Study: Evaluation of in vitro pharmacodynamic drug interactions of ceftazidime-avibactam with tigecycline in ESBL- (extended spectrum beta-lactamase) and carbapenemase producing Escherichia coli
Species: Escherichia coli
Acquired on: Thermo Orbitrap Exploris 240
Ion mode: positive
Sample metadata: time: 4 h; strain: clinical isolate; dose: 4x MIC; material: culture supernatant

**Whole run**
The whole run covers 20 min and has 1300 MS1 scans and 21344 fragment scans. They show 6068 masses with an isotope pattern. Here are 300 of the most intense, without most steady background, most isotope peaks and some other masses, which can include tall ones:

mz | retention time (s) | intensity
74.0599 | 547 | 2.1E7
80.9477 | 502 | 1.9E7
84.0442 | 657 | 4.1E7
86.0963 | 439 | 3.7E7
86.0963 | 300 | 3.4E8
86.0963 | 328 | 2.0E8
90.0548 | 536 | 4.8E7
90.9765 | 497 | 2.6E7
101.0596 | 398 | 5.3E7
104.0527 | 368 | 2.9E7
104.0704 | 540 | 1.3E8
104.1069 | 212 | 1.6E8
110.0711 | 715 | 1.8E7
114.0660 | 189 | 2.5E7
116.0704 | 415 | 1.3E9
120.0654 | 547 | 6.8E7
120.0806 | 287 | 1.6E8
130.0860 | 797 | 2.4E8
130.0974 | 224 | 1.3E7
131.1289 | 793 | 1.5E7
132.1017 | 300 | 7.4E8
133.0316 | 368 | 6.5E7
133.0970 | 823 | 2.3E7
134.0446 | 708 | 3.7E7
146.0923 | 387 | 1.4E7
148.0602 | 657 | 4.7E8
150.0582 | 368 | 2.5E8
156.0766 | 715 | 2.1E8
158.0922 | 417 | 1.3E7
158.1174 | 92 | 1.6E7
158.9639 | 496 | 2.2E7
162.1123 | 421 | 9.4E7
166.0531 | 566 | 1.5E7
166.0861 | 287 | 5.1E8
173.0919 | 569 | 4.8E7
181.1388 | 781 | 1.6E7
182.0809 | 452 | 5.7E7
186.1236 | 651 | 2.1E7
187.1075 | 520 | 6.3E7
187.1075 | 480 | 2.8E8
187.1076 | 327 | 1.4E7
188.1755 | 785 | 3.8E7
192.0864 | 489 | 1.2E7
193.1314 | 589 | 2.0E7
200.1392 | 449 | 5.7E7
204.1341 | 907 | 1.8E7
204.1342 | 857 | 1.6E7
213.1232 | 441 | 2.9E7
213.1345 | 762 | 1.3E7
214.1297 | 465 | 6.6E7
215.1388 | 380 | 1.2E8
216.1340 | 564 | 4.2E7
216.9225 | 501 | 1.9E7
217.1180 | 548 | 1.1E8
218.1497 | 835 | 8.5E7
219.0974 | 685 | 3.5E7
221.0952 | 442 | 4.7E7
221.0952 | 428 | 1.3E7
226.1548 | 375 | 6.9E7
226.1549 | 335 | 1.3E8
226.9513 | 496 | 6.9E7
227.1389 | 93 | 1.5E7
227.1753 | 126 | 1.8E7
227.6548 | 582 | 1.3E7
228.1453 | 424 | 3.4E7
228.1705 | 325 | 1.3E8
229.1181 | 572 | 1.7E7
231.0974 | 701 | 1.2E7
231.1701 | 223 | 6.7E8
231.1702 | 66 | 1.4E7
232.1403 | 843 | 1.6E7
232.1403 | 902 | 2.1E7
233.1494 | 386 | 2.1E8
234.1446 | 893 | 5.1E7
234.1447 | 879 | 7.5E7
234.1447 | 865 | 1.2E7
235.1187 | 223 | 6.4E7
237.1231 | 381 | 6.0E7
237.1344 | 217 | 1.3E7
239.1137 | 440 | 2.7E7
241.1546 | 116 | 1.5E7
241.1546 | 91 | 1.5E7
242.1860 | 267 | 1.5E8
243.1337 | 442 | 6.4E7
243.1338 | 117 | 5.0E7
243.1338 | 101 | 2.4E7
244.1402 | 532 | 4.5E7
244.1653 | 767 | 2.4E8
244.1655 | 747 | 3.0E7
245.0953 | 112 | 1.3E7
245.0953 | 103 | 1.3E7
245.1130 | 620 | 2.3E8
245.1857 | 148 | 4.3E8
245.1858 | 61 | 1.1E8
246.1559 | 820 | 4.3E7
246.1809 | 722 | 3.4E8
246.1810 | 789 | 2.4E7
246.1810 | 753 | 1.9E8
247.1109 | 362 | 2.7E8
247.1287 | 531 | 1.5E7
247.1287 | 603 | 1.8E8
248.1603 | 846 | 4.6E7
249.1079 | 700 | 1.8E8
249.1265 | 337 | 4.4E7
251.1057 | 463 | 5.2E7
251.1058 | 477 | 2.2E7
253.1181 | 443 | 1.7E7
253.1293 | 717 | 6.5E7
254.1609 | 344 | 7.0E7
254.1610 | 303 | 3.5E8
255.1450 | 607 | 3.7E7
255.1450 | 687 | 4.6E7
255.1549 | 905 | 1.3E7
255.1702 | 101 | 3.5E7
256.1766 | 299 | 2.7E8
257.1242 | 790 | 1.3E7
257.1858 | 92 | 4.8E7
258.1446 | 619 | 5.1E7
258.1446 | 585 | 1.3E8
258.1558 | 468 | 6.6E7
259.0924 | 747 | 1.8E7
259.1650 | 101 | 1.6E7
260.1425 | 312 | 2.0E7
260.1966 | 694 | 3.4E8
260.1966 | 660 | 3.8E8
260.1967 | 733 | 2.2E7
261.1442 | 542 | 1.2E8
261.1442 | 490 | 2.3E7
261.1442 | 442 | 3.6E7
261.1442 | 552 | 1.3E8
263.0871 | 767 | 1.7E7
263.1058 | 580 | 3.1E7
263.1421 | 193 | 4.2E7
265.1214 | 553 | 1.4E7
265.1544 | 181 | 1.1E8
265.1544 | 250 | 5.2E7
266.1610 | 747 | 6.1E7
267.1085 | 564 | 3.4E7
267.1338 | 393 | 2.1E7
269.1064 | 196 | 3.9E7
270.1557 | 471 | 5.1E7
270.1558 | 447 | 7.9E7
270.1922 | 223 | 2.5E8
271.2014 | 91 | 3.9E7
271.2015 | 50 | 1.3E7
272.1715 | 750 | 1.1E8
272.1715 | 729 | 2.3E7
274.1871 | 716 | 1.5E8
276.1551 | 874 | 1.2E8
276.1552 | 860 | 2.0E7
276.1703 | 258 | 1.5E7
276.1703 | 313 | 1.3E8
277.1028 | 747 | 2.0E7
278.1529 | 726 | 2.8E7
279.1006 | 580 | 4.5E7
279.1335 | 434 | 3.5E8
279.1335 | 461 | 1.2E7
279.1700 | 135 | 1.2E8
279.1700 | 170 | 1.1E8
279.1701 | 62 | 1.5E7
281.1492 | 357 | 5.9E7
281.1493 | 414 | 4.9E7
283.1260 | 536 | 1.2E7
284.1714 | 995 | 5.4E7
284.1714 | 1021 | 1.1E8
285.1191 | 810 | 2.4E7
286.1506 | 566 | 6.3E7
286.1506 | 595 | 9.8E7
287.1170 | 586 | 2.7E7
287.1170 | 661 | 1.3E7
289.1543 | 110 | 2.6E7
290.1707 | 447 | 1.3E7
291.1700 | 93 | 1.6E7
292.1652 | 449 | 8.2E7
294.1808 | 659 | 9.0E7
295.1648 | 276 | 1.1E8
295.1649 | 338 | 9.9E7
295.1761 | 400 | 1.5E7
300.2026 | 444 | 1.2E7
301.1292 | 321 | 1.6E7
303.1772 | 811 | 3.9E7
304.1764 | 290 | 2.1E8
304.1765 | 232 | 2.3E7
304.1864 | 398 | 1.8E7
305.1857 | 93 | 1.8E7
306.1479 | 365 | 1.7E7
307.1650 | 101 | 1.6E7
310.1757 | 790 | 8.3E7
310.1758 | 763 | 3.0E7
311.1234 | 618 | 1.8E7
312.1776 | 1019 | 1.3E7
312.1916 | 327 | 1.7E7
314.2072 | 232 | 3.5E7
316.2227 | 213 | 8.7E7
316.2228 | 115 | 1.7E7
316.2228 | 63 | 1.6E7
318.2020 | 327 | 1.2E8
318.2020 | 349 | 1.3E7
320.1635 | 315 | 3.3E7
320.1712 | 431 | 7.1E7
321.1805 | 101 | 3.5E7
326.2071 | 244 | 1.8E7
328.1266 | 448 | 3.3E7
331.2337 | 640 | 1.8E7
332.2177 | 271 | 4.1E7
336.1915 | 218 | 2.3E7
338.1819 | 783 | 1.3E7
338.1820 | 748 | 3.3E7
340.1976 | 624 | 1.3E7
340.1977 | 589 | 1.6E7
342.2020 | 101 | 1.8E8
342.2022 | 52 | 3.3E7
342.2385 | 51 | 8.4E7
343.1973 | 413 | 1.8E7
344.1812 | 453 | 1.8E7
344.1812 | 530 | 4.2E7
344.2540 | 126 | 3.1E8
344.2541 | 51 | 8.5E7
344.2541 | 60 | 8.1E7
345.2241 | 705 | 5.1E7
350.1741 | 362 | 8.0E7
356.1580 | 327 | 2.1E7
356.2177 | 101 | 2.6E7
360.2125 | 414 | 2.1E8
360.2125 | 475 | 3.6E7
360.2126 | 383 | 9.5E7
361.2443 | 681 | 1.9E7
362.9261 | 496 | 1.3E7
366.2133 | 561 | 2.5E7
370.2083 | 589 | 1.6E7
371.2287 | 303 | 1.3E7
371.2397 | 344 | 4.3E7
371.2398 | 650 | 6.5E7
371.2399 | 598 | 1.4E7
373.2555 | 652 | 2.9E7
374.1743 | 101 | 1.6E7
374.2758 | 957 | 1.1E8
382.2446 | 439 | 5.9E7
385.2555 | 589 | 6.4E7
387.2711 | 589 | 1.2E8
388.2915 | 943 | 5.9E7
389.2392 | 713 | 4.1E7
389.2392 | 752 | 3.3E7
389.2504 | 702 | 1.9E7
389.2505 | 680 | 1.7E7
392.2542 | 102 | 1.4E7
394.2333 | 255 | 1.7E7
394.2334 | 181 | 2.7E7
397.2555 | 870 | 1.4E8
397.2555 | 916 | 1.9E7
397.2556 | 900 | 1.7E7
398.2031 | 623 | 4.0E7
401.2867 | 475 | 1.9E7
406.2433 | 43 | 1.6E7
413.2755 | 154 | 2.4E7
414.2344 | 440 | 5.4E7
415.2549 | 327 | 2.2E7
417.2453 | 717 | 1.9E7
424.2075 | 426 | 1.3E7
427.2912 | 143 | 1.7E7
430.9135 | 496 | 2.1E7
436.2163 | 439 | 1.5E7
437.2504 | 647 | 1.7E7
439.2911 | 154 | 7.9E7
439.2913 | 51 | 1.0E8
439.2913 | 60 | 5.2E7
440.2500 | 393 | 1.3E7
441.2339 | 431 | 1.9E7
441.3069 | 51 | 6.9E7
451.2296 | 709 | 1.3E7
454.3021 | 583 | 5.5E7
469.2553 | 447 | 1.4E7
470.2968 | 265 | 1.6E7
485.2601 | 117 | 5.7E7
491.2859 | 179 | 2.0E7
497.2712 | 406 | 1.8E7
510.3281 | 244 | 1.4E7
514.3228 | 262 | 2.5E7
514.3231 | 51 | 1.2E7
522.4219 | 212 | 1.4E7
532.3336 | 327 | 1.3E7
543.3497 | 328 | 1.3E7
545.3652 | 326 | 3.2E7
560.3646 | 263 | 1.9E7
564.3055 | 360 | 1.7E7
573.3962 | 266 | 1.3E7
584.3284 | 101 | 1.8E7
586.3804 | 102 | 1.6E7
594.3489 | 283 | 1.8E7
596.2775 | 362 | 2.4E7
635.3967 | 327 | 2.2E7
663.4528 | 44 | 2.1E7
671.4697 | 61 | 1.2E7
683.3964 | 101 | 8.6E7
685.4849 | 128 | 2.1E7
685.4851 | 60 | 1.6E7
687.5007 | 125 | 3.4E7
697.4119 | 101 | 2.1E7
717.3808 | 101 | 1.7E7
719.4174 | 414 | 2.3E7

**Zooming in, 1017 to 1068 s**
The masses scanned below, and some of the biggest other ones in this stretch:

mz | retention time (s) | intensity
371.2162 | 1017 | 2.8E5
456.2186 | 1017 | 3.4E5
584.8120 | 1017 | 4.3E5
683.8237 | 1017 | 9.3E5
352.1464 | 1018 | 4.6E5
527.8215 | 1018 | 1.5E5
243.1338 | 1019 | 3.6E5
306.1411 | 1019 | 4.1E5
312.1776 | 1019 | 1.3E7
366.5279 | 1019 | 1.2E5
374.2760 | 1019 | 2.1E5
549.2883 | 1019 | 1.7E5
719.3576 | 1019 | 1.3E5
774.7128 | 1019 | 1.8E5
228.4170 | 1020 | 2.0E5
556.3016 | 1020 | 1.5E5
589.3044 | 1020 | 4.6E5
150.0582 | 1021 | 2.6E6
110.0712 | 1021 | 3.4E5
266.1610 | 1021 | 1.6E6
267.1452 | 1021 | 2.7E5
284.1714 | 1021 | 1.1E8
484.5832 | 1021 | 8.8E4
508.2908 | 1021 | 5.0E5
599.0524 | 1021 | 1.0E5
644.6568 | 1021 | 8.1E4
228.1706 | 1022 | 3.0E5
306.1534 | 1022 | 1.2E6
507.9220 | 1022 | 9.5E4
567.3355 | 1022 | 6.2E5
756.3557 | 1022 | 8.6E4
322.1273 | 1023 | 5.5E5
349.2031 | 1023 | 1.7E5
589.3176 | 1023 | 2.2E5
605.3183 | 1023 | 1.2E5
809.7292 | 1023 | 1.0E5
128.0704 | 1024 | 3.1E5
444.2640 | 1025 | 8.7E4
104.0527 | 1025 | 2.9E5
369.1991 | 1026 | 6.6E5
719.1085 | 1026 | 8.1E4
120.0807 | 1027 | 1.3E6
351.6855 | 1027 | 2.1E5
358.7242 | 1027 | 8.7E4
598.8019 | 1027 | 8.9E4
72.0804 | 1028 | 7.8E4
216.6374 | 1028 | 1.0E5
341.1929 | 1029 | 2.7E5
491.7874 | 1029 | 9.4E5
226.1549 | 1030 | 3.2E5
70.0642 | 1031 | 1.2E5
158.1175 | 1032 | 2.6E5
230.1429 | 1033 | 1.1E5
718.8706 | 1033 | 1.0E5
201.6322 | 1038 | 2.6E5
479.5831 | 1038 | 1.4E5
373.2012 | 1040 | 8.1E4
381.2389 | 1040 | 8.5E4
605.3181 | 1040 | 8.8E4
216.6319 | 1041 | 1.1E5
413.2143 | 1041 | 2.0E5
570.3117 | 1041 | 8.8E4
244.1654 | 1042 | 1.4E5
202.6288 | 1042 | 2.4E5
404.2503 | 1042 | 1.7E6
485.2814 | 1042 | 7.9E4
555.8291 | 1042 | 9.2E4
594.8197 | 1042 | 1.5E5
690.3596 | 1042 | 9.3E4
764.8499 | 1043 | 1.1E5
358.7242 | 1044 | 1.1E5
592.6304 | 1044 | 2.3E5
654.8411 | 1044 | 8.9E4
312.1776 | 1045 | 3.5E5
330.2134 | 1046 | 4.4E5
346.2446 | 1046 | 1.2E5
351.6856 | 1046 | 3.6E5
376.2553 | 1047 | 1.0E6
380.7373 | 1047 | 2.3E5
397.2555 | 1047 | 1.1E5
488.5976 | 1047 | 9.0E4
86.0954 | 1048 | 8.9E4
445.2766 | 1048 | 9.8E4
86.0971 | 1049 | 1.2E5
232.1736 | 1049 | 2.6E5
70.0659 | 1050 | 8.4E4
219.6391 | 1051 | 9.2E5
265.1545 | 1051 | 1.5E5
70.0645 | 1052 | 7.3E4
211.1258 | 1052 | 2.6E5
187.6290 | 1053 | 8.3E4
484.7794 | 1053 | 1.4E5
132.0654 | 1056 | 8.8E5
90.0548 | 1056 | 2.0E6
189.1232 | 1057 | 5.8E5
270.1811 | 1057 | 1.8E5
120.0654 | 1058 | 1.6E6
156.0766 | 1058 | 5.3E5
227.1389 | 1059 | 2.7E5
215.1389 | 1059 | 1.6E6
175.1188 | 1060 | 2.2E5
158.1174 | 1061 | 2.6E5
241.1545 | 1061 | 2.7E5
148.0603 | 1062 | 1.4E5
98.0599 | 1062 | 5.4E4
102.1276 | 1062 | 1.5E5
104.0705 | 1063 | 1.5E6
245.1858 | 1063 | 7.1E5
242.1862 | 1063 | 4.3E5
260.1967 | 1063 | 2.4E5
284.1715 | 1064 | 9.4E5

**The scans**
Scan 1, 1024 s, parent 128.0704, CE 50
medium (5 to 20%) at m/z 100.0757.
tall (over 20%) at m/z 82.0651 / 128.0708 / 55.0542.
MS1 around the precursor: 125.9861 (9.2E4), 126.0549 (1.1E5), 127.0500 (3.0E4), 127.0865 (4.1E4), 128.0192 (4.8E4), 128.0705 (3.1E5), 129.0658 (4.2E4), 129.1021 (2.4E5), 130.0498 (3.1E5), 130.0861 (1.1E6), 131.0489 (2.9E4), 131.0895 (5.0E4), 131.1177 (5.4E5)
Ion formula C6H10NO2+; adduct and structure open.
Chance of each structure: O=C(O)C1=NCCCC1 as [M+H]+: 0.31 | Isoguvacine, O=C(O)C1=CCNCC1 as [M+H]+: 0.07 | O=C(O)C1CCC(O)CN1 as [M+H-H2O]+: 0.04 | 4-Methylene-proline, C=C1CNC(C(=O)O)C1 as [M+H]+: 0.04 | not listed: 0.54
Assigned peaks: 128.0708 C6H10NO2+ (precursor) | 100.0757 C5H10NO+ | 82.0651 C5H8N+ | 55.0542 C4H7+

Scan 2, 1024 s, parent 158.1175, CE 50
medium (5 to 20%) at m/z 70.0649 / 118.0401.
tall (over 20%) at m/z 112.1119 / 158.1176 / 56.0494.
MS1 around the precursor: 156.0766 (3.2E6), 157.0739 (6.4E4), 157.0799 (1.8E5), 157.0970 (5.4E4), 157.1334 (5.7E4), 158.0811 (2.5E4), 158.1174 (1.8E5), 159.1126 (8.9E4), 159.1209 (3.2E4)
C8H16NO2+; most likely C8H15NO2 as [M+H]+. No structure assigned.
Chance of each structure for C8H15NO2 [M+H]+: 5,5-dimethylpiperidinium-2-carboxylate, CC1(C)CCC(C(=O)O)NC1: 0.04 | 1,3-dimethylpiperidine-2-carboxylic acid, CC1CCCN(C)C1C(=O)O: 0.04 | 1,4-dimethylpiperidine-2-carboxylic acid, CC1CCN(C)C(C(=O)O)C1 (in silico): 0.03 | not listed: 0.89
Assigned peaks: 158.1176 C8H16NO2+ (precursor) | 112.1119 C7H14N+ | 70.0649 C4H8N+ | 56.0494 C3H6N+

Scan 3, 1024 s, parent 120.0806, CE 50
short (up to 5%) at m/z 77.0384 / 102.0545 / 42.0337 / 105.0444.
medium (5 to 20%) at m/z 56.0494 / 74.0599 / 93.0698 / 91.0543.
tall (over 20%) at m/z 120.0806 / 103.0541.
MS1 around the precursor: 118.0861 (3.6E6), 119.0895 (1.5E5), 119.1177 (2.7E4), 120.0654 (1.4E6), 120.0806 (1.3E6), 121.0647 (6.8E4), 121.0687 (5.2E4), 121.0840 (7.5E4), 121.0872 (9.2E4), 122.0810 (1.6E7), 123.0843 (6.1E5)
Ion formula C8H10N+; adduct and structure open. May be an in-source fragment.
Assigned peaks: 120.0806 C8H10N+ (precursor) | 103.0541 C8H7+ | 93.0698 C7H9+ | 91.0543 C7H7+ | 77.0384 C6H5+ | 56.0494 C3H6N+

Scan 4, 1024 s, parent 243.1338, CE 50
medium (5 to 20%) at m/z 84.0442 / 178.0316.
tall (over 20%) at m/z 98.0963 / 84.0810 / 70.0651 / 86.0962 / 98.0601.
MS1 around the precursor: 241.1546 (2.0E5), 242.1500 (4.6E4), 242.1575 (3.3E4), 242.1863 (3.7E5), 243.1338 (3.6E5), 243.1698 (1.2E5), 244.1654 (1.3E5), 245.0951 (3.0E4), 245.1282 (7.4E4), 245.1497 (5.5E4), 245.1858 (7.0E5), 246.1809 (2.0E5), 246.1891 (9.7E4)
Ion formula C11H19N2O4+; adduct and structure open.
Assigned peaks: 98.0963 C6H12N+ | 98.0601 C5H8NO+ | 86.0962 C5H12N+ | 84.0810 C5H10N+ | 84.0442 C4H6NO+ | 70.0651 C4H8N+

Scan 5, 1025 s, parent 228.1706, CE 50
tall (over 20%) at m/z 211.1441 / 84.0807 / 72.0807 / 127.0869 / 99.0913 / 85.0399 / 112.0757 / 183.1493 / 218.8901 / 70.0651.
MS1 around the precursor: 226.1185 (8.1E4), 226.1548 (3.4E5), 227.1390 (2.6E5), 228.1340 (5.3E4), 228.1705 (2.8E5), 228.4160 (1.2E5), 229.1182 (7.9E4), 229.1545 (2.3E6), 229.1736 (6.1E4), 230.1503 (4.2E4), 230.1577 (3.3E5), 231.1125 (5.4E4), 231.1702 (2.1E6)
Ion formula C11H22N3O2+; adduct and structure open. Likely class: Carboxylic acids and derivatives.
Chance of each structure for C11H21N3O2 [M+H]+: 3-(4-aminobutyl)-6-propan-2-ylpiperazine-2,5-dione, CC(C)C1NC(=O)C(CCCCN)NC1=O (in silico): 0.10 | not listed: 0.90
Assigned peaks: 211.1441 C11H19N2O2+ | 183.1493 C10H19N2O+ | 127.0869 C6H11N2O+ | 112.0757 C6H10NO+ | 99.0913 C5H11N2+ | 85.0399 C3H5N2O+ | 84.0807 C5H10N+ | 72.0807 C4H10N+ | 70.0651 C4H8N+

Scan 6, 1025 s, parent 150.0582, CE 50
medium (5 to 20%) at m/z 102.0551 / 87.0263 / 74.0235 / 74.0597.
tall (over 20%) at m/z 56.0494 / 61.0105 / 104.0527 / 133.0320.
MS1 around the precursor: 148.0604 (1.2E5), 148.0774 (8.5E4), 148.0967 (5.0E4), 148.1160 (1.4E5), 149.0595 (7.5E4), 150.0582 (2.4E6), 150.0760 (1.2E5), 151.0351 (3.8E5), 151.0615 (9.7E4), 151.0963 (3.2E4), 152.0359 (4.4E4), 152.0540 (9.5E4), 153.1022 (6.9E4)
Methionine, C5H11NO2S, [M+H]+, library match (level 2). SMILES CSCCC(N)C(=O)O.
Assigned peaks: 133.0320 C5H9O2S+ | 104.0527 C4H10NS+ | 102.0551 C4H8NO2+ | 87.0263 C4H7S+ | 74.0597 C3H8NO+ | 74.0235 C2H4NO2+ | 61.0105 C2H5S+ | 56.0494 C3H6N+

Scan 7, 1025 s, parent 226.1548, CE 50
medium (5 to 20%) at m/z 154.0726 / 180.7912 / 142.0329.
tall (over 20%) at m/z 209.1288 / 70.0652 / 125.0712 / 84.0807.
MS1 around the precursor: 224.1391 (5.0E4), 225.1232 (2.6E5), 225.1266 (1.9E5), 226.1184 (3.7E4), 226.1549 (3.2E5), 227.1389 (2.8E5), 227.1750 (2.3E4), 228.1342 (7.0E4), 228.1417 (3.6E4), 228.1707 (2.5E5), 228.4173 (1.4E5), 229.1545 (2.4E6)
C11H20N3O2+; most likely C11H19N3O2 as [M+H]+. No structure assigned.
Assigned peaks: 209.1288 C11H17N2O2+ | 154.0726 C7H10N2O2+• | 125.0712 C6H9N2O+ | 84.0807 C5H10N+ | 70.0652 C4H8N+

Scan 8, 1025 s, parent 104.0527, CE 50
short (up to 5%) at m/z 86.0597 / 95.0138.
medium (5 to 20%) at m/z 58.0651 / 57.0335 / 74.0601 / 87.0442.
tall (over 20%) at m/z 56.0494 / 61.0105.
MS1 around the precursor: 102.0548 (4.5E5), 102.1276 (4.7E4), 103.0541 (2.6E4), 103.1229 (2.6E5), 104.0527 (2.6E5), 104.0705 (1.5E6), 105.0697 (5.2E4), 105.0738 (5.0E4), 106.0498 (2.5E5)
Ion formula C4H10NS+; adduct and structure open. May be an in-source fragment.
Assigned peaks: 61.0105 C2H5S+ | 58.0651 C3H8N+ | 56.0494 C3H6N+

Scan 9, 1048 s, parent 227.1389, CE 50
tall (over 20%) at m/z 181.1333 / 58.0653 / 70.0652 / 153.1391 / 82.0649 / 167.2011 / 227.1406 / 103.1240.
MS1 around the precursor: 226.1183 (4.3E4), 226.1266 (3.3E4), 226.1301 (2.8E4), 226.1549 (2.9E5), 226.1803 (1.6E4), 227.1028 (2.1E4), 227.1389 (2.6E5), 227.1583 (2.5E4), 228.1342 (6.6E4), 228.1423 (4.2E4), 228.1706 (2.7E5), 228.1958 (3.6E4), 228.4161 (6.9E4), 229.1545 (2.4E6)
C11H19N2O3+; most likely C11H18N2O3 as [M+H]+. No structure assigned. Likely class: Carboxylic acids and derivatives.
Assigned peaks: 227.1406 C11H19N2O3+ (precursor) | 181.1333 C10H17N2O+ | 153.1391 C9H17N2+ | 82.0649 C5H8N+ | 70.0652 C4H8N+ | 58.0653 C3H8N+

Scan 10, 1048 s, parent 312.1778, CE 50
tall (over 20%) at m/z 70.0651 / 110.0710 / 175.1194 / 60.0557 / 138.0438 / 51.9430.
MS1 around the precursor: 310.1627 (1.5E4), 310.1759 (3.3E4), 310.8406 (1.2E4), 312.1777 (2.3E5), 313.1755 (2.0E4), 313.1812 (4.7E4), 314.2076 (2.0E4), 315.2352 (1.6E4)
C12H22N7O3+; most likely C12H21N7O3 as [M+H]+. No structure assigned. Likely class: Carboxylic acids and derivatives.
Chance of each structure for C12H21N7O3 [M+H]+: histidylarginine, NC(N)=NCCCC(NC(=O)C(N)Cc1cnc[nH]1)C(=O)O: 0.20 | arginylhistidine, N=C(N)NCCCC(N)C(=O)NC(Cc1cnc[nH]1)C(=O)O: 0.15 | NC(N)=NCCCC(N)C(=O)n1cnc(CC(N)C(=O)O)c1: 0.04 | not listed: 0.61
Assigned peaks: 175.1194 C6H15N4O2+ | 110.0710 C5H8N3+ | 70.0651 C4H8N+

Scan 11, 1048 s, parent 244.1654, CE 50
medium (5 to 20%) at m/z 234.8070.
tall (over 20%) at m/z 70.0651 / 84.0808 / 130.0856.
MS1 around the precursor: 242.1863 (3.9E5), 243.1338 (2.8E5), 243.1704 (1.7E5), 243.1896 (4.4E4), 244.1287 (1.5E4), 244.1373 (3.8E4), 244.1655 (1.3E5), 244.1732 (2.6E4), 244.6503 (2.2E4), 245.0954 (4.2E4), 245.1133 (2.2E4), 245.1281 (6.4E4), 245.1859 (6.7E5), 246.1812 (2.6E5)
C11H22N3O3+; most likely C11H21N3O3 as [M+H]+. No structure assigned.
Chance of each structure for C11H21N3O3 [M+H]+: prolyllysine, NCCCCC(NC(=O)C1CCCN1)C(=O)O: 0.15 | N6-Prolyl-Lysine, NC(CCCCNC(=O)C1CCCN1)C(=O)O: 0.05 | not listed: 0.80
Assigned peaks: 130.0856 C6H12NO2+ | 84.0808 C5H10N+ | 70.0651 C4H8N+

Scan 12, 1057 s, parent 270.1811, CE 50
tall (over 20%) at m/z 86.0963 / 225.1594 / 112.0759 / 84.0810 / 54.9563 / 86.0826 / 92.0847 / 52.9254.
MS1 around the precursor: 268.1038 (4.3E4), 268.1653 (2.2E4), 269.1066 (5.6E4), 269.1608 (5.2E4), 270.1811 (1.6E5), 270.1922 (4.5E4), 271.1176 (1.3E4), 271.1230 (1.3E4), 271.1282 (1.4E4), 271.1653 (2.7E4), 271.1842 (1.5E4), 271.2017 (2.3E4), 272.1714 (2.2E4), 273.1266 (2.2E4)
Ion formula probably C13H24N3O3+.
Assigned peaks: 225.1594 C12H21N2O2+ | 112.0759 C6H10NO+ | 86.0963 C5H12N+ | 84.0810 C5H10N+

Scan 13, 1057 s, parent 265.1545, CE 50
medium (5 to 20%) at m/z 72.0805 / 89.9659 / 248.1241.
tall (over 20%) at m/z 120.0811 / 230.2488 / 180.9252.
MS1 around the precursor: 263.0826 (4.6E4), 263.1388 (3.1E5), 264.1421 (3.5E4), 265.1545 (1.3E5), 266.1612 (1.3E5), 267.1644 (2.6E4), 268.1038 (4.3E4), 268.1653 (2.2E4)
Tentatively Phenylalanylvaline, CC(C)C(NC(=O)C(N)Cc1ccccc1)C(=O)O or a related isomer (C14H20N2O3, [M+H]+).
Chance of each structure for C14H20N2O3 [M+H]+: Phenylalanylvaline, CC(C)C(NC(=O)C(N)Cc1ccccc1)C(=O)O: 0.14 | not listed: 0.86
Assigned peaks: 120.0811 C8H10N+ | 72.0805 C4H10N+

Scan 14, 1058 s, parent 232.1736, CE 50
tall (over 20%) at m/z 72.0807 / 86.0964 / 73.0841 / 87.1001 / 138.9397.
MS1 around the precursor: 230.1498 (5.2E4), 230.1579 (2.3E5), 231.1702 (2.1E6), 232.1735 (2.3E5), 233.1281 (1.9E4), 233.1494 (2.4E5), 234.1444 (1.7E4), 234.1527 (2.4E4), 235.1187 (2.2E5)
Tentatively ValylIsoleucine, CCC(C)C(NC(=O)C(N)C(C)C)C(=O)O or a related isomer (C11H22N2O3, [M+H]+). The selected precursor is its M+1 isotope peak.

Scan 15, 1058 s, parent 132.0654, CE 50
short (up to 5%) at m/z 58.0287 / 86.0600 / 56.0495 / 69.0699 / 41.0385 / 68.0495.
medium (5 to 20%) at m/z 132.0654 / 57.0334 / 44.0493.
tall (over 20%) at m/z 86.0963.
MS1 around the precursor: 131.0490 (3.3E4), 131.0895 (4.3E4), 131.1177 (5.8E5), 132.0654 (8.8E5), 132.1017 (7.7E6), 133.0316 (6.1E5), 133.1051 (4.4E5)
Ion formula C5H10NO3+; adduct and structure open. Some main peaks are unassigned, so the spectrum may be mixed. The spectrum may be mixed.

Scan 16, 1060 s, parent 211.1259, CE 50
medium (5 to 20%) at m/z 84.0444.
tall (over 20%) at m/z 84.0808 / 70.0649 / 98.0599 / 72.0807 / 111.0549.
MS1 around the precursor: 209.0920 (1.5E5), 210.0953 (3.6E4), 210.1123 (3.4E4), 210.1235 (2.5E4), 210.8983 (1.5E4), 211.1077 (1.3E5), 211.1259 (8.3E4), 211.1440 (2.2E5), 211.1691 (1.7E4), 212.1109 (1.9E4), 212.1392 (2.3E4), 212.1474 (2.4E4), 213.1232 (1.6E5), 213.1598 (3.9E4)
Low-mass fragments fit 84.0808 C5H10N+, 72.0807 C4H10N+, 70.0649 C4H8N+. Possible markers: 84.0808 (lysine or pipecolate immonium), 70.0649 (proline immonium). The spectrum may be mixed.

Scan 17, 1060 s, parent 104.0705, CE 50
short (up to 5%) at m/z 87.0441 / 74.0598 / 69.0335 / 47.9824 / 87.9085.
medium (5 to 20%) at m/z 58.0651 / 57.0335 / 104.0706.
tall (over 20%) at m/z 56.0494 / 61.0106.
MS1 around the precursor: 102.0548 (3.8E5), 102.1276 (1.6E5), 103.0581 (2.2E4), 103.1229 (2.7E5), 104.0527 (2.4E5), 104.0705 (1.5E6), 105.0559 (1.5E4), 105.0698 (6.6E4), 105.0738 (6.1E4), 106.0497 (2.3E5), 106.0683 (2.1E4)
C4H10NO2+; most likely C4H9NO2 as [M+H]+. No structure assigned.
Chance of each structure for C4H9NO2 [M+H]+: (3-aminooxetan-3-yl)methanol, NC1(CO)COC1: 0.11 | not listed: 0.89
Assigned peaks: 104.0706 C4H10NO2+ (precursor) | 87.0441 C4H7O2+ | 74.0598 C3H8NO+ | 58.0651 C3H8N+ | 57.0335 C3H5O+ | 56.0494 C3H6N+

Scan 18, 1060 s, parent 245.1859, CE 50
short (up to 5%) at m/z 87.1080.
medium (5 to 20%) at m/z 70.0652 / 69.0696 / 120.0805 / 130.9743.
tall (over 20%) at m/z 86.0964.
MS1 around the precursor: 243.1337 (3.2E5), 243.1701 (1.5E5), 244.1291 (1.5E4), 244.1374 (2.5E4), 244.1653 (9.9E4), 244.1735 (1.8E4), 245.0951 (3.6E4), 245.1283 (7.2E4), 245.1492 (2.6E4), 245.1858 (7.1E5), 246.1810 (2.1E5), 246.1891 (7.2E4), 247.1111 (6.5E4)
Tentatively H-Leu-Ile-OH, CCC(C)C(NC(=O)C(N)CC(C)C)C(=O)O or a related isomer (C12H24N2O3, [M+H]+). Likely class: Carboxylic acids and derivatives.
Assigned peaks: 120.0805 C8H10N+ | 86.0964 C5H12N+ | 70.0652 C4H8N+ | 69.0696 C5H9+

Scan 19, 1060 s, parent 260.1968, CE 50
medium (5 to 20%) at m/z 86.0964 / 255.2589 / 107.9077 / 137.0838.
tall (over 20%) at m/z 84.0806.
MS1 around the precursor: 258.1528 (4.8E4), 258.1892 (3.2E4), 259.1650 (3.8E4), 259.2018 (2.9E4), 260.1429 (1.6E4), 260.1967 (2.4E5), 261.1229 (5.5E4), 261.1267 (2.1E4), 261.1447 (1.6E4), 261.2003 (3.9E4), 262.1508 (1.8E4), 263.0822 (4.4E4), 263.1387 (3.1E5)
C12H26N3O3+; most likely C12H25N3O3 as [M+H]+. No structure assigned. This scan alone may not settle the call.
Assigned peaks: 137.0838 C8H11NO+• | 86.0964 C5H12N+ | 84.0806 C5H10N+

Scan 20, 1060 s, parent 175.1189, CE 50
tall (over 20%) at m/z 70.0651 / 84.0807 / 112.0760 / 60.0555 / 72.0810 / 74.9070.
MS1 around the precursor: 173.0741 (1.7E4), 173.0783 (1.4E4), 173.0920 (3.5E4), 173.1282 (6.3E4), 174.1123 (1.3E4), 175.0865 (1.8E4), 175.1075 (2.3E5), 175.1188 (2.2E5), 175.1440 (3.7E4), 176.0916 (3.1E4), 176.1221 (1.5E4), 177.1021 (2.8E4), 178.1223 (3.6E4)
Likely Arginine, NC(N)=NCCCC(N)C(=O)O (C6H14N4O2, [M+H]+). The spectrum may be mixed.
Chance of each structure for C6H14N4O2 [M+H]+: Arginine, NC(N)=NCCCC(N)C(=O)O: 0.75 | not listed: 0.25
Assigned peaks: 84.0807 C5H10N+ | 72.0810 C4H10N+ | 70.0651 C4H8N+

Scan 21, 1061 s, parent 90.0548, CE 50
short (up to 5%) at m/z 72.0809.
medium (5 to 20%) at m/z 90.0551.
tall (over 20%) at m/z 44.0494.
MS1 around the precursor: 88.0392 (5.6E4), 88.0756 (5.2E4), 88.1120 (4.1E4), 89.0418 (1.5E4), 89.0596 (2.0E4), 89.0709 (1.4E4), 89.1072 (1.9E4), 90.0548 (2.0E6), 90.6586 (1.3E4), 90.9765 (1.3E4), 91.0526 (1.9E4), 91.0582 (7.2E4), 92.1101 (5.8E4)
Tentatively Alanine, CC(N)C(=O)O (C3H7NO2, [M+H]+).
Chance of each structure for C3H7NO2 [M+H]+: Alanine, CC(N)C(=O)O: 0.51 | Sarcosine, CNCC(=O)O: 0.13 | not listed: 0.36
Assigned peaks: 90.0551 C3H8NO2+ (precursor) | 44.0494 C2H6N+

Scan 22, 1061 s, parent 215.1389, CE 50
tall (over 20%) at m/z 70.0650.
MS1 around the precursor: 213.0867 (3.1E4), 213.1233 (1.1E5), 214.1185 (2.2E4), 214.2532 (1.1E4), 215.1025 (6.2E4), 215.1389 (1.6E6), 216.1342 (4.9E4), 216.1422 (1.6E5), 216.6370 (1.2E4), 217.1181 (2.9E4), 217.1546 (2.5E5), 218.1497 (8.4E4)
Likely H-Pro-Val-OH, CC(C)C(NC(=O)C1CCCN1)C(=O)O or a close isomer (C10H18N2O3, [M+H]+). Likely class: Carboxylic acids and derivatives.
Assigned peaks: 70.0650 C4H8N+

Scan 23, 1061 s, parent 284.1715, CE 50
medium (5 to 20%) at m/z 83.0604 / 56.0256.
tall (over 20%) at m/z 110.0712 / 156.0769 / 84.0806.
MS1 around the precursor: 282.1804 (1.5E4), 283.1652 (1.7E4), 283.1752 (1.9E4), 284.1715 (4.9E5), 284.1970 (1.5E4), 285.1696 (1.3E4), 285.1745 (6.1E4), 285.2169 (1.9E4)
Likely lysylhistidine, NCCCCC(N)C(=O)NC(Cc1cnc[nH]1)C(=O)O or a close isomer (C12H21N5O3, [M+H]+). Likely class: Carboxylic acids and derivatives.
Assigned peaks: 156.0769 C6H10N3O2+ | 110.0712 C5H8N3+ | 84.0806 C5H10N+ | 83.0604 C4H7N2+

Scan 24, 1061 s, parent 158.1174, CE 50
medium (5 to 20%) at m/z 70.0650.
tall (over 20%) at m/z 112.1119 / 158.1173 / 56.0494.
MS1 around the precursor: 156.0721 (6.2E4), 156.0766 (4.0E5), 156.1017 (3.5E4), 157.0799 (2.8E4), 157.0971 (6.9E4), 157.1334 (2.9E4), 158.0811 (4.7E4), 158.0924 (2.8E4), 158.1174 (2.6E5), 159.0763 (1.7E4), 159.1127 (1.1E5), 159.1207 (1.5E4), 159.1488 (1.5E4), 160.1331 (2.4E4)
C8H16NO2+; most likely C8H15NO2 as [M+H]+. No structure assigned.
Assigned peaks: 158.1173 C8H16NO2+ (precursor) | 112.1119 C7H14N+ | 70.0650 C4H8N+ | 56.0494 C3H6N+

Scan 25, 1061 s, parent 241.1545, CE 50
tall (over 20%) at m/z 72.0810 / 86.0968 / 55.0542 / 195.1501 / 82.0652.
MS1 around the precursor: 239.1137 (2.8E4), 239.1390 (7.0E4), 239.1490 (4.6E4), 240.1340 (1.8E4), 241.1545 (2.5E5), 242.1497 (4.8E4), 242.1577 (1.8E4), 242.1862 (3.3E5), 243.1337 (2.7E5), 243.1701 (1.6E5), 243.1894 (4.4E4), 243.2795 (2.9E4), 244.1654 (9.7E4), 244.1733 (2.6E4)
C12H21N2O3+; most likely C12H20N2O3 as [M+H]+. No structure assigned. Likely class: Carboxylic acids and derivatives.
Assigned peaks: 195.1501 C11H19N2O+ | 86.0968 C5H12N+ | 82.0652 C5H8N+ | 72.0810 C4H10N+ | 55.0542 C4H7+

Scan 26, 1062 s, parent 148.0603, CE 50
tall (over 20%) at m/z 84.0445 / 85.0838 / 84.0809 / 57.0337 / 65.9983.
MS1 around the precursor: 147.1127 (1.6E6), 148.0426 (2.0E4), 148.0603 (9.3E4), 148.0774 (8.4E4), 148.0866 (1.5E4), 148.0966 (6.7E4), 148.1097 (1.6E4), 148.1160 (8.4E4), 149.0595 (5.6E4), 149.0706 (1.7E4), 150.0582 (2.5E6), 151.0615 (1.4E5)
C5H10NO4+; most likely C5H9NO4 as [M+H]+. No structure assigned. The spectrum may be mixed.
Chance of each structure for C5H9NO4 [M+H]+: 4-Hydroxyglutamate semialdehyde, NC(CC(O)C=O)C(=O)O: 0.28 | glutamic acid, NC(CCC(=O)O)C(=O)O: 0.07 | 2-hydroxy-2-(3-hydroxyazetidin-3-yl)acetic acid, O=C(O)C(O)C1(O)CNC1: 0.06 | not listed: 0.59
Assigned peaks: 84.0445 C4H6NO+ | 65.9983 C3NO+ | 57.0337 C3H5O+

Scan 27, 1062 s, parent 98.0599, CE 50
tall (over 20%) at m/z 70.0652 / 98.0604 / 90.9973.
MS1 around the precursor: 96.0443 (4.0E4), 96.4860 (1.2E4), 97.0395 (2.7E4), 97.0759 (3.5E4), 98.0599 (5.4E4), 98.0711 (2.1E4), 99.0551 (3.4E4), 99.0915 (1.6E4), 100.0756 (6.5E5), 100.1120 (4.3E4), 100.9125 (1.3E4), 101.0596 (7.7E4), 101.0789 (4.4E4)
Tentatively Proline, O=C(O)C1CCCN1 (C5H9NO2, [M+H-H2O]+). This scan alone may not settle the call.
Chance of each structure for C5H9NO2 [M+H-H2O]+: Proline, O=C(O)C1CCCN1: 0.53 | not listed: 0.47
Assigned peaks: 98.0604 C5H8NO+ (precursor) | 70.0652 C4H8N+

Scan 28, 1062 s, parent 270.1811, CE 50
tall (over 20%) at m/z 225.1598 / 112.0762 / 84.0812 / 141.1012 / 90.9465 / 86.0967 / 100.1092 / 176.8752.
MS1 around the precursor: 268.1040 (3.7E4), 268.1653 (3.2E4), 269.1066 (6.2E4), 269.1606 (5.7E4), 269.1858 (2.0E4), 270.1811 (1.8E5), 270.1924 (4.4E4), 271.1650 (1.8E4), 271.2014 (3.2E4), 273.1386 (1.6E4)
Ion formula C13H24N3O3+; adduct and structure open. This scan alone may not settle the call.
Assigned peaks: 225.1598 C12H21N2O2+ | 141.1012 C7H13N2O+ | 112.0762 C6H10NO+ | 86.0967 C5H12N+ | 84.0812 C5H10N+

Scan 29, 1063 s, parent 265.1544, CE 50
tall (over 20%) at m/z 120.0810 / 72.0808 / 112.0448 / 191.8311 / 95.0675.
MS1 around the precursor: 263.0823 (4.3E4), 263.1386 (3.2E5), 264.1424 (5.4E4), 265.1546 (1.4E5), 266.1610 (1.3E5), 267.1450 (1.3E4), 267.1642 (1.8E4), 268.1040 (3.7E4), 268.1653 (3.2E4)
C14H21N2O3+; most likely C14H20N2O3 as [M+H]+. No structure assigned.
Chance of each structure for C14H20N2O3 [M+H]+: Valylphenylalanine, CC(C)C(N)C(=O)NC(Cc1ccccc1)C(=O)O: 0.29 | Phenylalanylvaline, CC(C)C(NC(=O)C(N)Cc1ccccc1)C(=O)O: 0.05 | not listed: 0.66
Assigned peaks: 120.0810 C8H10N+ | 72.0808 C4H10N+

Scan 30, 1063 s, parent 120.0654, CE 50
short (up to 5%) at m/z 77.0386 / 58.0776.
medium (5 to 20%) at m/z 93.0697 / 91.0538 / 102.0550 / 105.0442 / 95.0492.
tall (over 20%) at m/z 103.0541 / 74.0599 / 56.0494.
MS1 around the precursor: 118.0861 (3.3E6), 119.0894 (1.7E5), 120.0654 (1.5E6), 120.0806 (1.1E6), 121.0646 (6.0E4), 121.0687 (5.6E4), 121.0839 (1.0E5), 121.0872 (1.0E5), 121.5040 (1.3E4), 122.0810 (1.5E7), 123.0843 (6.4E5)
Ion formula C4H10NO3+; adduct and structure open.

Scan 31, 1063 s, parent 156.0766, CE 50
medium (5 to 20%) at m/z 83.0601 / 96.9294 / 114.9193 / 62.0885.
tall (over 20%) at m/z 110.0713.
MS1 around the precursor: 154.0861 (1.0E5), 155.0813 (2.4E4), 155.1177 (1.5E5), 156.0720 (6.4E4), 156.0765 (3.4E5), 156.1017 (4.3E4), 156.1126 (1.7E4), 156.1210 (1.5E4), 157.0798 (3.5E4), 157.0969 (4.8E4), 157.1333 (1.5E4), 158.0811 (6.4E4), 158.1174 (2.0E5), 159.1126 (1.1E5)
C6H10N3O2+; most likely C6H9N3O2 as [M+H]+. No structure assigned.
Chance of each structure for C6H9N3O2 [M+H]+: histidine, NC(Cc1c[nH]cn1)C(=O)O: 0.37 | not listed: 0.63
Assigned peaks: 110.0713 C5H8N3+ | 83.0601 C4H7N2+

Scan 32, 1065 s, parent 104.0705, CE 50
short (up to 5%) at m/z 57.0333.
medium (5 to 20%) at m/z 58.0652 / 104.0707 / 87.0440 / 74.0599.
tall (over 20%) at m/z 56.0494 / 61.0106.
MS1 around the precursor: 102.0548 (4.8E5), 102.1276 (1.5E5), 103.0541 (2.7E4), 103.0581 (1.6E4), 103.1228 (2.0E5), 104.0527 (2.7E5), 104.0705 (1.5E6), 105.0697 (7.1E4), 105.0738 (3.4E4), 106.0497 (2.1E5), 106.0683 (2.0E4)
C4H10NO2+; most likely C4H9NO2 as [M+H]+. No structure assigned.
Chance of each structure for C4H9NO2 [M+H]+: (3-aminooxetan-3-yl)methanol, NC1(CO)COC1: 0.11 | not listed: 0.89
Assigned peaks: 104.0707 C4H10NO2+ (precursor) | 87.0440 C4H7O2+ | 74.0599 C3H8NO+ | 58.0652 C3H8N+ | 57.0333 C3H5O+ | 56.0494 C3H6N+

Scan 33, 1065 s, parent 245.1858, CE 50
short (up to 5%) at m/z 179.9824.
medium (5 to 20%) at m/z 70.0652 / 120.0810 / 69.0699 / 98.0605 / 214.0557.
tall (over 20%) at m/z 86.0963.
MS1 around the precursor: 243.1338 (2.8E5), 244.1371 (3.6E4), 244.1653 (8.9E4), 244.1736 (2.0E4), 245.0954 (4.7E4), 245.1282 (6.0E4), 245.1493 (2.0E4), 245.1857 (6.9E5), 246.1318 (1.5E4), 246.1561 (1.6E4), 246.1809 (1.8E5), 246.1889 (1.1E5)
Tentatively H-Leu-Ile-OH, CCC(C)C(NC(=O)C(N)CC(C)C)C(=O)O or a related isomer (C12H24N2O3, [M+H]+).
Assigned peaks: 120.0810 C8H10N+ | 98.0605 C5H8NO+ | 86.0963 C5H12N+ | 70.0652 C4H8N+ | 69.0699 C5H9+

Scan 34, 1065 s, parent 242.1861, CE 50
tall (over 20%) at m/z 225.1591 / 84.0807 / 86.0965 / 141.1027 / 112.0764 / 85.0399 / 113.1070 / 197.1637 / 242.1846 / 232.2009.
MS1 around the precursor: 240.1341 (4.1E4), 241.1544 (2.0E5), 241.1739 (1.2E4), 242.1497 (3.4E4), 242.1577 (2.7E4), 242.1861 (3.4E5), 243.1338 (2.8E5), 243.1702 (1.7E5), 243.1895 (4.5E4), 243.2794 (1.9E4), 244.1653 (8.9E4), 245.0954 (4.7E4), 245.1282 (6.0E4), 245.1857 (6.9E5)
C12H24N3O2+; most likely C12H23N3O2 as [M+H]+. No structure assigned.
Chance of each structure for C12H23N3O2 [M+H]+: 3-(4-aminobutyl)-6-(2-methylpropyl)piperazine-2,5-dione, CC(C)CC1NC(=O)C(CCCCN)NC1=O: 0.34 | 3-(4-aminobutyl)-6-[(2S)-butan-2-yl]piperazine-2,5-dione, CCC(C)C1NC(=O)C(CCCCN)NC1=O (in silico): 0.12 | not listed: 0.54
Assigned peaks: 242.1846 C12H24N3O2+ (precursor) | 225.1591 C12H21N2O2+ | 197.1637 C11H21N2O+ | 141.1027 C7H13N2O+ | 113.1070 C6H13N2+ | 112.0764 C6H10NO+ | 86.0965 C5H12N+ | 85.0399 C3H5N2O+ | 84.0807 C5H10N+

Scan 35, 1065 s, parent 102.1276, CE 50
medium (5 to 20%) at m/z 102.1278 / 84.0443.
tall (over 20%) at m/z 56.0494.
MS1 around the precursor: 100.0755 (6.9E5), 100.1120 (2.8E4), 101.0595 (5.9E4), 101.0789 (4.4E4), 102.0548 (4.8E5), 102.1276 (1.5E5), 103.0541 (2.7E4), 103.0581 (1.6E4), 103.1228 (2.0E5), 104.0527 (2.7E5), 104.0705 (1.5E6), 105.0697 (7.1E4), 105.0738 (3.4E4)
Ion formula C6H16N+; adduct and structure open. The spectrum may be mixed.

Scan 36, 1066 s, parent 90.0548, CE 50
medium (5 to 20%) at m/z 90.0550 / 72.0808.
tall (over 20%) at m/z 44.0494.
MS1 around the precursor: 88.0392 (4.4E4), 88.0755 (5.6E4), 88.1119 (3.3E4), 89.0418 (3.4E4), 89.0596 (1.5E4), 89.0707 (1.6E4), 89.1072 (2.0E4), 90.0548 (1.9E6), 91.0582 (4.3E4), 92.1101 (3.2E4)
Tentatively Alanine, CC(N)C(=O)O (C3H7NO2, [M+H]+).
Chance of each structure for C3H7NO2 [M+H]+: Alanine, CC(N)C(=O)O: 0.51 | Sarcosine, CNCC(=O)O: 0.13 | not listed: 0.36
Assigned peaks: 90.0550 C3H8NO2+ (precursor) | 44.0494 C2H6N+

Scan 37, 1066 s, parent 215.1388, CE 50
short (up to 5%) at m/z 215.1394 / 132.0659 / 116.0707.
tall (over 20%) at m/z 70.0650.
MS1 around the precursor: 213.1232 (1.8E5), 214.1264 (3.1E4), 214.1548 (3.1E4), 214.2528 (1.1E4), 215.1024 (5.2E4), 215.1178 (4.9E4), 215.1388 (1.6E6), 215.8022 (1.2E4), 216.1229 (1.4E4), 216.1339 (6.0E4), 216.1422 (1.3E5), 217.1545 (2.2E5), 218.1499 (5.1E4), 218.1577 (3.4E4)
Likely H-Pro-Val-OH, CC(C)C(NC(=O)C1CCCN1)C(=O)O or a close isomer (C10H18N2O3, [M+H]+).
Assigned peaks: 215.1394 C10H19N2O3+ (precursor) | 70.0650 C4H8N+

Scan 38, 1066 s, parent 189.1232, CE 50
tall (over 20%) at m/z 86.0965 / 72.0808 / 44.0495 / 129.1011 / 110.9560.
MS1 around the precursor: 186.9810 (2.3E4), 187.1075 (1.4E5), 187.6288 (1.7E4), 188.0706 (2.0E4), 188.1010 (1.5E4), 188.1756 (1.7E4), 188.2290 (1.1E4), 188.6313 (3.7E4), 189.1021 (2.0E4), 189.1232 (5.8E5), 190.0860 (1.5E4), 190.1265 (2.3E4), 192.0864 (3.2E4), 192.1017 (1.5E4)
C8H17N2O3+; most likely C8H16N2O3 as [M+H]+. No structure assigned. Likely class: Carboxylic acids and derivatives.
Assigned peaks: 86.0965 C5H12N+ | 72.0808 C4H10N+ | 44.0495 C2H6N+

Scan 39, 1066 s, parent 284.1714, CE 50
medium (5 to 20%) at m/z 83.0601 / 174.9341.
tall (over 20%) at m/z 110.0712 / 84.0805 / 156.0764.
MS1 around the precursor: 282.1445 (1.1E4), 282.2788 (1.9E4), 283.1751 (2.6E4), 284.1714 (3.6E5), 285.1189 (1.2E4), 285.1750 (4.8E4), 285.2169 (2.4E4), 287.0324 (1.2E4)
Likely lysylhistidine, NCCCCC(N)C(=O)NC(Cc1cnc[nH]1)C(=O)O or a close isomer (C12H21N5O3, [M+H]+).
Assigned peaks: 156.0764 C6H10N3O2+ | 110.0712 C5H8N3+ | 84.0805 C5H10N+ | 83.0601 C4H7N2+

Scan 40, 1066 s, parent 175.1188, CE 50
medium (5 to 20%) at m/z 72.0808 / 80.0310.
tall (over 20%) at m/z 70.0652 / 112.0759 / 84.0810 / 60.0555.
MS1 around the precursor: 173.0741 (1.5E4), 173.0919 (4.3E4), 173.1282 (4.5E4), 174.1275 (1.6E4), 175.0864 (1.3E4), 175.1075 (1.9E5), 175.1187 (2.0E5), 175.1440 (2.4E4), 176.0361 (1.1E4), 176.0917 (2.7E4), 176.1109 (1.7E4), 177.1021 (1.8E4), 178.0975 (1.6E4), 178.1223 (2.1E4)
Likely Arginine, NC(N)=NCCCC(N)C(=O)O (C6H14N4O2, [M+H]+). The spectrum may be mixed.
Chance of each structure for C6H14N4O2 [M+H]+: Arginine, NC(N)=NCCCC(N)C(=O)O: 0.75 | not listed: 0.25
Assigned peaks: 84.0810 C5H10N+ | 72.0808 C4H10N+ | 70.0652 C4H8N+

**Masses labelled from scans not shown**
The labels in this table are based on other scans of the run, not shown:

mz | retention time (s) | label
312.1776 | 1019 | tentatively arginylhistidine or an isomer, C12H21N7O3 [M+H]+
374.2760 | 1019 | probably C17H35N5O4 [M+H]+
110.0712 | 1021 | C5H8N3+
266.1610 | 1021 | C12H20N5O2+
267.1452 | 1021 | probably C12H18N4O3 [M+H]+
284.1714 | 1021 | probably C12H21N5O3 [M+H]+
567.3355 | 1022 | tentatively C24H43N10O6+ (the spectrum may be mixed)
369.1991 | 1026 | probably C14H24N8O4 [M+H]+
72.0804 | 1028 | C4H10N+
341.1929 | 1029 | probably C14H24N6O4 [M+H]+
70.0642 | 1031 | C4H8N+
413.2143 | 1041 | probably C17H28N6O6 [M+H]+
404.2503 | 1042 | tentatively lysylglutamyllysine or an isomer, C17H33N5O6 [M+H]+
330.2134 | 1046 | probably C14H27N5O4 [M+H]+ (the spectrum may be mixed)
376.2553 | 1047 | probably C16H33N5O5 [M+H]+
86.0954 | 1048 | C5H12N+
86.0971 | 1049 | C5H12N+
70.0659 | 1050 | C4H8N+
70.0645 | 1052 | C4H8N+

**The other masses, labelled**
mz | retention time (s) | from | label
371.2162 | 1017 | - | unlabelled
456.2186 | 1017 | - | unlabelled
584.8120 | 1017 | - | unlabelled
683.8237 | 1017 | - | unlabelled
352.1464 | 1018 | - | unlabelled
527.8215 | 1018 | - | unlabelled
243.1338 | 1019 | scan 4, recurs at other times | C11H19N2O4+ (perhaps background, or a peak's tail)
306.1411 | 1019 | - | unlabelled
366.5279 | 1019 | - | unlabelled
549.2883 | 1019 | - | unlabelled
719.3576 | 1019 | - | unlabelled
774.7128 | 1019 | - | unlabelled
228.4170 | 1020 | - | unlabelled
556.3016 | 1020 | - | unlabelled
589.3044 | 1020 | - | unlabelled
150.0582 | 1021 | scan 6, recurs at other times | putatively Methionine, C5H11NO2S [M+H]+ (perhaps background, or a peak's tail)
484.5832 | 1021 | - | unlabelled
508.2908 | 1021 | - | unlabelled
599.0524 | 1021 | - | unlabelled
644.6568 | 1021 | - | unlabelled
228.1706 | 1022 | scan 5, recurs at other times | C11H22N3O2+ (perhaps background, or a peak's tail)
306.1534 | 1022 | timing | probably [M+Na]+ of the molecule that gives 284.1714 (C12H21N5O3)
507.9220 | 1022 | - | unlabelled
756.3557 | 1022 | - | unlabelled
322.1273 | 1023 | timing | probably [M+K]+ of the molecule that gives 284.1714 (C12H21N5O3)
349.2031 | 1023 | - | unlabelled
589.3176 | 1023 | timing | probably [2M+Na]+ of the molecule that gives 284.1714 (C12H21N5O3)
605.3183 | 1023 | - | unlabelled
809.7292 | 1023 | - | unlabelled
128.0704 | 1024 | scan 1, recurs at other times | C6H10NO2+ (perhaps background, or a peak's tail)
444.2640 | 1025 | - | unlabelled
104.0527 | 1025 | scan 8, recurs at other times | C4H10NS+ (perhaps background, or a peak's tail)
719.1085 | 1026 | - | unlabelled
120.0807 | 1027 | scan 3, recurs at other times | C8H10N+ (perhaps background, or a peak's tail)
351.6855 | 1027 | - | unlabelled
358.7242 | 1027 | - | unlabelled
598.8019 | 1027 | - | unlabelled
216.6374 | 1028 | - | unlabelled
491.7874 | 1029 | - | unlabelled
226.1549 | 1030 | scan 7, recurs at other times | probably C11H19N3O2 [M+H]+ (perhaps background, or a peak's tail)
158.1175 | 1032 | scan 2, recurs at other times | probably C8H15NO2 [M+H]+ (perhaps background, or a peak's tail)
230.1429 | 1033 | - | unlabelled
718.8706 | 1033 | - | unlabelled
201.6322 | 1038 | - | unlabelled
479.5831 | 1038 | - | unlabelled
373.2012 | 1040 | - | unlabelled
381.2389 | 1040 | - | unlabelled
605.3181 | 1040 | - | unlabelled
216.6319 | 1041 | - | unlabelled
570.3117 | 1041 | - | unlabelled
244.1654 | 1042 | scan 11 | probably C11H21N3O3 [M+H]+
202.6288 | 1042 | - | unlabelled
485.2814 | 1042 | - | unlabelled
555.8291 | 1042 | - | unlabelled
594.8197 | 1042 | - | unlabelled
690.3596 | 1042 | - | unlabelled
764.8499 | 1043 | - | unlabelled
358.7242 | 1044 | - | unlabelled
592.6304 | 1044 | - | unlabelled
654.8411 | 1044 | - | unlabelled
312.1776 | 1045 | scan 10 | probably C12H21N7O3 [M+H]+
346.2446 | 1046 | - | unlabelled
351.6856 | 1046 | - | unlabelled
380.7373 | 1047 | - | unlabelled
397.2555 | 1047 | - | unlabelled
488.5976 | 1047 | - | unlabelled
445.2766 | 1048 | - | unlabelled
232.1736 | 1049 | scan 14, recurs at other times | perhaps an isotope peak of C11H23N2O3+ (perhaps background, or a peak's tail)
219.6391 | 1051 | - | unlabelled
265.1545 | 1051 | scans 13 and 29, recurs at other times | tentatively Phenylalanylvaline or an isomer, C14H20N2O3 [M+H]+ (perhaps background, or a peak's tail)
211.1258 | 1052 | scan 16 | unlabelled
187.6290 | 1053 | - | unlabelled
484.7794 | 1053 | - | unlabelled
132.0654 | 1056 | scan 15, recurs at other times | probably C5H10NO3+ (the spectrum may be mixed) (perhaps background, or a peak's tail)
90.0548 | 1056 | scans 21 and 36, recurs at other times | tentatively Alanine, C3H7NO2 [M+H]+ (perhaps background, or a peak's tail)
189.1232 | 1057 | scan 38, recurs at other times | probably C8H16N2O3 [M+H]+ (perhaps background, or a peak's tail)
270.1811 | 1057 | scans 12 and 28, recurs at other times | tentatively C13H24N3O3+ (perhaps background, or a peak's tail)
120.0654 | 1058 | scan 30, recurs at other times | probably C4H10NO3+ (perhaps background, or a peak's tail)
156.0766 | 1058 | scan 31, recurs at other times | probably C6H9N3O2 [M+H]+ (perhaps background, or a peak's tail)
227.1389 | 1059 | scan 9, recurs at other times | probably C11H18N2O3 [M+H]+ (perhaps background, or a peak's tail)
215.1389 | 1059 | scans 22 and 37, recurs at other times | likely H-Pro-Val-OH or an isomer, C10H18N2O3 [M+H]+ (perhaps background, or a peak's tail)
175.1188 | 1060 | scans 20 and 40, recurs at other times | likely Arginine, C6H14N4O2 [M+H]+ (the spectrum may be mixed) (perhaps background, or a peak's tail)
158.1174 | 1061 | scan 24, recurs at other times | probably C8H15NO2 [M+H]+ (perhaps background, or a peak's tail)
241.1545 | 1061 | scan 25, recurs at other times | probably C12H20N2O3 [M+H]+ (perhaps background, or a peak's tail)
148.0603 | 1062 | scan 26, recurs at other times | probably C5H9NO4 [M+H]+ (the spectrum may be mixed) (perhaps background, or a peak's tail)
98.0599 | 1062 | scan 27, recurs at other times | tentatively Proline, C5H9NO2 [M+H-H2O]+ (perhaps background, or a peak's tail)
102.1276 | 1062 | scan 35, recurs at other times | probably C6H16N+ (the spectrum may be mixed) (perhaps background, or a peak's tail)
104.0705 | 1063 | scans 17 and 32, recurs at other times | probably C4H9NO2 [M+H]+ (perhaps background, or a peak's tail)
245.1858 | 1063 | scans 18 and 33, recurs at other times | tentatively H-Leu-Ile-OH or an isomer, C12H24N2O3 [M+H]+ (perhaps background, or a peak's tail)
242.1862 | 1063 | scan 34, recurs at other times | probably C12H23N3O2 [M+H]+ (perhaps background, or a peak's tail)
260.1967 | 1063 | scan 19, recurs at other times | probably C12H25N3O3 [M+H]+ (perhaps background, or a peak's tail)
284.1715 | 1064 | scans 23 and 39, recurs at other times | likely lysylhistidine or an isomer, C12H21N5O3 [M+H]+ (perhaps background, or a peak's tail)

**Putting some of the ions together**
- At 1021 s, 4 masses probably come from one molecule, C12H21N5O3: 284.1714 [M+H]+, 306.1534 [M+Na]+, 322.1273 [M+K]+ and 589.3176 [2M+Na]+.